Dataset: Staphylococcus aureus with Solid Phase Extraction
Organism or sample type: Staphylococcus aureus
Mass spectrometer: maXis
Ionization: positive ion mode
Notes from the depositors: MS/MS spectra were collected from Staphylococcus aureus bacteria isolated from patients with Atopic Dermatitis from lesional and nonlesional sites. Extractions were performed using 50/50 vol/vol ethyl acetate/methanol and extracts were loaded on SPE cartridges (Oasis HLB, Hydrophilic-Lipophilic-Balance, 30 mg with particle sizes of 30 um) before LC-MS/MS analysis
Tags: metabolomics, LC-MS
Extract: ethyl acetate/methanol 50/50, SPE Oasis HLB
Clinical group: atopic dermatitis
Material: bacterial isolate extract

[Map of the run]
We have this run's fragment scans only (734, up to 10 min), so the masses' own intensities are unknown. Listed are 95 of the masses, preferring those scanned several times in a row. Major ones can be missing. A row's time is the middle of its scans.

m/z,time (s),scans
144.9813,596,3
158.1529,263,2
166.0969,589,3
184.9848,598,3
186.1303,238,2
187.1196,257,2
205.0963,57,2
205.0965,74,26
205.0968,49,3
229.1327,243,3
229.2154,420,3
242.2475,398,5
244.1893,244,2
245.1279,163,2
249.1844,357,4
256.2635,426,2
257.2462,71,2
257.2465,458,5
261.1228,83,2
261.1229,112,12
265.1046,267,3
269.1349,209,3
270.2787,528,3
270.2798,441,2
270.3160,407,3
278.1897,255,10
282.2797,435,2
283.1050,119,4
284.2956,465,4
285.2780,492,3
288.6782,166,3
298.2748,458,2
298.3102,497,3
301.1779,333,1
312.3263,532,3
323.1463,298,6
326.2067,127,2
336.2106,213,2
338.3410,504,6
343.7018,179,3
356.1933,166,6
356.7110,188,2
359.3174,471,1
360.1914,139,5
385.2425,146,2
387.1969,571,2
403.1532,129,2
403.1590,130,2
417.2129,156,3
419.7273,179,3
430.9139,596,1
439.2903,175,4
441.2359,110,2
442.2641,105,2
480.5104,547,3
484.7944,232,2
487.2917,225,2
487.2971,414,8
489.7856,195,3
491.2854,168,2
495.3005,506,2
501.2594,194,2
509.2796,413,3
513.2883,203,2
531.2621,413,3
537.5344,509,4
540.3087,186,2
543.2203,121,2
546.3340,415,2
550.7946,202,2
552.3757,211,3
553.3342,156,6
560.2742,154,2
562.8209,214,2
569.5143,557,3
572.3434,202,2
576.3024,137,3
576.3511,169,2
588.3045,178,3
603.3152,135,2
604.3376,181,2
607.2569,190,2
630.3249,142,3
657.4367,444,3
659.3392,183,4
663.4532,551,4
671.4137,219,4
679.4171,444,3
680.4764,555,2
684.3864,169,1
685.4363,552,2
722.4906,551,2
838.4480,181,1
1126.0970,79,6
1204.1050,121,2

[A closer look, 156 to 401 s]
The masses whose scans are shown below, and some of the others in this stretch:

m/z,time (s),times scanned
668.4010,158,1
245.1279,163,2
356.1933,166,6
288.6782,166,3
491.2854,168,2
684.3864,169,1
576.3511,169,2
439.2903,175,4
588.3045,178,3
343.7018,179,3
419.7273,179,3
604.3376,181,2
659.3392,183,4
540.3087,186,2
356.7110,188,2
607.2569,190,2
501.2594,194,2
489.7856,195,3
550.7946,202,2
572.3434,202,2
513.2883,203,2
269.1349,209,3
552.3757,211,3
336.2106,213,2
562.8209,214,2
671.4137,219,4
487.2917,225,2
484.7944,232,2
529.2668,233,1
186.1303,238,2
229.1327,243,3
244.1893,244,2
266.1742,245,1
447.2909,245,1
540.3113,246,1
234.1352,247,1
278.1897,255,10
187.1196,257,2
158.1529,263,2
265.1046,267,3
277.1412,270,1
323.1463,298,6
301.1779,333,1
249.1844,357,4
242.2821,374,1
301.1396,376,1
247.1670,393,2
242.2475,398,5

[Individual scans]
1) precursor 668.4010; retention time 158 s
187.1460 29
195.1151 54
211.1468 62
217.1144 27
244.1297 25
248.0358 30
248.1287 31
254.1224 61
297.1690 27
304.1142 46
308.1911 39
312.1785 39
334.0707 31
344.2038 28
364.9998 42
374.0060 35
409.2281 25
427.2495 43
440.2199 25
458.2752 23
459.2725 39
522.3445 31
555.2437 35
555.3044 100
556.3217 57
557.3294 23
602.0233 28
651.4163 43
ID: Tentative composition C31H54N7O9+. A better scan would help confirm this. Estimated probability 0.68.
Chance of each structure for C31H53N7O9 [M+H]+: CCC(C)C(N)C(=O)N1CCCC1C(=O)N1CCCC1C(=O)NC(CC(C)C)C(=O)NC(C(=O)NC(CCC(N)=O)C(=O)O)C(C)O: 0.24 | not listed: 0.76
Peaks: 187.1460 C14H19+ | 195.1151 C15H15+ | 211.1468 C16H19+ | 248.1287 C14H18NO3+ | 308.1911 C11H26N5O5+ | 555.3044 C26H43N4O9+

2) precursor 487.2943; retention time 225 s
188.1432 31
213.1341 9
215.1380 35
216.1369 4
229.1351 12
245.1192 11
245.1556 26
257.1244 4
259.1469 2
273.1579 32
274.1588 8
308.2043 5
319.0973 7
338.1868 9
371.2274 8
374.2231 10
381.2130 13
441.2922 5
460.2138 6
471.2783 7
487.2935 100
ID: Tentative composition C26H39N4O5+. A better scan would help confirm this. Estimated probability 0.71.
Peaks: 188.1432 C13H18N+ | 213.1341 C9H17N4O2+ | 215.1380 C10H19N2O3+ | 216.1369 C14H18NO+ | 229.1351 C14H17N2O+ | 257.1244 C10H17N4O4+ | 259.1469 C20H19+ | 273.1579 C16H21N2O2+ | 374.2231 C24H28N3O+ | 487.2935 C26H39N4O5+ precursor

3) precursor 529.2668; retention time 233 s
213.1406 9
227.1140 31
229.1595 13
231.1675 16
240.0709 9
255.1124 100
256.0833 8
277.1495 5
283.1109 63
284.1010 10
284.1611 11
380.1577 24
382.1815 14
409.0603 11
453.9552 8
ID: Tentative composition C27H37N4O7+. Another ion of the same compound would help confirm this. Estimated probability 0.54.
Peaks: 229.1595 C16H21O+ | 231.1675 C11H23N2O3+ | 255.1124 C15H15N2O2+ | 277.1495 C10H21N4O5+ | 283.1109 C21H15O+ | 284.1010 C15H14N3O3+ | 380.1577 C21H22N3O4+

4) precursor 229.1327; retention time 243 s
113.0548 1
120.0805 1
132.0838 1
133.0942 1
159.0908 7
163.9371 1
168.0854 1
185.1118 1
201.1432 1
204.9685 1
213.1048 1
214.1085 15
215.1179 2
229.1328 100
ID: Tentative composition C14H17N2O+. Estimated probability 0.73.
Peaks: 120.0805 C8H10N+ | 159.0908 C10H11N2+ | 215.1179 C13H15N2O+ | 229.1328 C14H17N2O+ precursor

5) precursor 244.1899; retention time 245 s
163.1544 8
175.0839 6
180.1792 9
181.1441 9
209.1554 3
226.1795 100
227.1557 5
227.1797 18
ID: Likely formula C13H25NO3 ([M+H]+, ion C13H26NO3+). A better scan would help confirm this. Estimated probability 0.86.
Chance of each structure for C13H25NO3 [M+H]+: N-Undecanoylglycine, CCCCCCCCCCC(=O)NCC(=O)O: 0.42 | not listed: 0.58
Peaks: 226.1795 C13H24NO2+

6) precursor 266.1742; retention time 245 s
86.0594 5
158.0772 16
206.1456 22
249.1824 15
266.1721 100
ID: Ion formula C13H25NNaO3+; adduct and structure open. Another ion of the same compound would help confirm this.

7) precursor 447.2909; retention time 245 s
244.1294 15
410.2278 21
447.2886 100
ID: Tentative composition C21H44NaO8+. Another ion of the same compound would help confirm this.

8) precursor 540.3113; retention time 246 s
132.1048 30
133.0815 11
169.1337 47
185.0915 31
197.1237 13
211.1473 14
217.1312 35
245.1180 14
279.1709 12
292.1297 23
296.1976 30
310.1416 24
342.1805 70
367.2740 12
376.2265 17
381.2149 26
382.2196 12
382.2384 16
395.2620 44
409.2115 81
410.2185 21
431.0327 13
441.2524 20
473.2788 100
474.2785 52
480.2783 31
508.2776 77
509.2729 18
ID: Mass differences fit CH5N to 509.2729.

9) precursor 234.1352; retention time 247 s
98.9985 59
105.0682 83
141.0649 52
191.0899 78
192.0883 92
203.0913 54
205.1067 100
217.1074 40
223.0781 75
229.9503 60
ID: Tentative composition C18H17+. The selected precursor is its M+1 isotope peak.

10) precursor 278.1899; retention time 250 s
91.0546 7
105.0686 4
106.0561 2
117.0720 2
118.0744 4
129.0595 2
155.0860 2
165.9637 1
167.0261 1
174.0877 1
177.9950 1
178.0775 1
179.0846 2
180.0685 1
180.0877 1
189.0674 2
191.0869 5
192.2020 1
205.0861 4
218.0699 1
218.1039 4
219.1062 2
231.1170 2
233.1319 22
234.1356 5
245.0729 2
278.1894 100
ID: Ion formula C20H24N+; adduct and structure open. Estimated probability 0.97. Likely class: Dibenzocycloheptenes. A better scan would help confirm this.
Peaks: 91.0546 C7H7+ | 105.0686 C8H9+ | 155.0860 C12H11+ | 179.0846 C14H11+ | 191.0869 C15H11+ | 233.1319 C18H17+ | 278.1894 C20H24N+ precursor

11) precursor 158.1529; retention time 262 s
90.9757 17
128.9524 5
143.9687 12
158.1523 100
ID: Tentative composition C9H20NO+. A better scan would help confirm this.

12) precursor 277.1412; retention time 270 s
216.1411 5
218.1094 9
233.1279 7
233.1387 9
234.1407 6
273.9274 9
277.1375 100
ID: Ion formula C14H22NaO4+; adduct and structure open. Another ion of the same compound would help confirm this.

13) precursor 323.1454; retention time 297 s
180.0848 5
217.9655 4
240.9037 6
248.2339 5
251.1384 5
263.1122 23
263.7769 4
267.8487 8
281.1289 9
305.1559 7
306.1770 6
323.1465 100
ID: Tentative composition C15H24NaO6+. A better scan would help confirm this.

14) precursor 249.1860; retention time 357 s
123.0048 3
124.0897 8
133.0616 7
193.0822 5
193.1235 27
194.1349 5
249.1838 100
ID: Tentative composition C16H25O2+. A better scan would help confirm this.

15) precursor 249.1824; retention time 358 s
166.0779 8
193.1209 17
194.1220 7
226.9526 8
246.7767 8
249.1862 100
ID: Tentative composition C16H25O2+. A better scan would help confirm this.

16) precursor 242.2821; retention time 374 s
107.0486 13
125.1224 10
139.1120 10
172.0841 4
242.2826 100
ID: Tentative composition C16H36N+.

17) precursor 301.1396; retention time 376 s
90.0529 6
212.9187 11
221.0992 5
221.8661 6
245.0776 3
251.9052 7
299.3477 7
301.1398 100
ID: Tentative composition C16H22NaO4+. A better scan would help confirm this.

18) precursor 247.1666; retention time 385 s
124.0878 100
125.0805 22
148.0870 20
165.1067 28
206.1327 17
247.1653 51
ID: Tentative composition C12H19N6+. A better scan would help confirm this. Estimated probability 0.85.
Peaks: 124.0878 C6H10N3+ | 125.0805 C5H9N4+ | 148.0870 C8H10N3+ | 247.1653 C12H19N6+ precursor

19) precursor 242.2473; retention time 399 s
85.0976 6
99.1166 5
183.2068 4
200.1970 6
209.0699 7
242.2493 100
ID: Ion formula C15H32NO+; adduct and structure open. A better scan would help confirm this.

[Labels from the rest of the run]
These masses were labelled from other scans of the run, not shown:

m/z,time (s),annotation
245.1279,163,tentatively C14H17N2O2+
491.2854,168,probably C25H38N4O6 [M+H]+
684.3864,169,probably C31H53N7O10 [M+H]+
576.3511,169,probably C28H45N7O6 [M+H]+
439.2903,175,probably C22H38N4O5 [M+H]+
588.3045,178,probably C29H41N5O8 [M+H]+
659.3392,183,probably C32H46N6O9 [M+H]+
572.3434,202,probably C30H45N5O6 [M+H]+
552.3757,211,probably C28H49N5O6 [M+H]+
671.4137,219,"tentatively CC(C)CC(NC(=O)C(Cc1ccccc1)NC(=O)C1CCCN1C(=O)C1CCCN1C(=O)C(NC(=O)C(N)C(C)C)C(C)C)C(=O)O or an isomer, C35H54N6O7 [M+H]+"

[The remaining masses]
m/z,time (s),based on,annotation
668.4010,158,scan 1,tentatively C31H54N7O9+
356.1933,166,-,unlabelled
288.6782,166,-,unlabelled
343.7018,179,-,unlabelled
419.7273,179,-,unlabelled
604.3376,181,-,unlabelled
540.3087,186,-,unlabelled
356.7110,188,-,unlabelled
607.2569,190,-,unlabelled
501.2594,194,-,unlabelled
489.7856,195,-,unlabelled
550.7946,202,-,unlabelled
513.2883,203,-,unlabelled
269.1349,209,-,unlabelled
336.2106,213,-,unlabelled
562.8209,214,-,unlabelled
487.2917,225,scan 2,tentatively C26H39N4O5+
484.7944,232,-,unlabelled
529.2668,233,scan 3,tentatively C27H37N4O7+
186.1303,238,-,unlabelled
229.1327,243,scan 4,tentatively C14H17N2O+
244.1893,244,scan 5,probably C13H25NO3 [M+H]+
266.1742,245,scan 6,probably C13H25NNaO3+
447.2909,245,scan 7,tentatively C21H44NaO8+
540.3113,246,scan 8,unlabelled
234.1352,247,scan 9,perhaps an isotope peak of C18H17+
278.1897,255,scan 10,probably C20H24N+
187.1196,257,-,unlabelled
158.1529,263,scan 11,tentatively C9H20NO+
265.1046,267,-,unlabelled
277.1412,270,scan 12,probably C14H22NaO4+
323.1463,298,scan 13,tentatively C15H24NaO6+
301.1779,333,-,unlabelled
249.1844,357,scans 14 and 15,tentatively C16H25O2+
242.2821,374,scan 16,tentatively C16H36N+
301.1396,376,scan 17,tentatively C16H22NaO4+
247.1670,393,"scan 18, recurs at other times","tentatively C12H19N6+ (perhaps background, or a peak's tail)"
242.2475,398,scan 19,probably C15H32NO+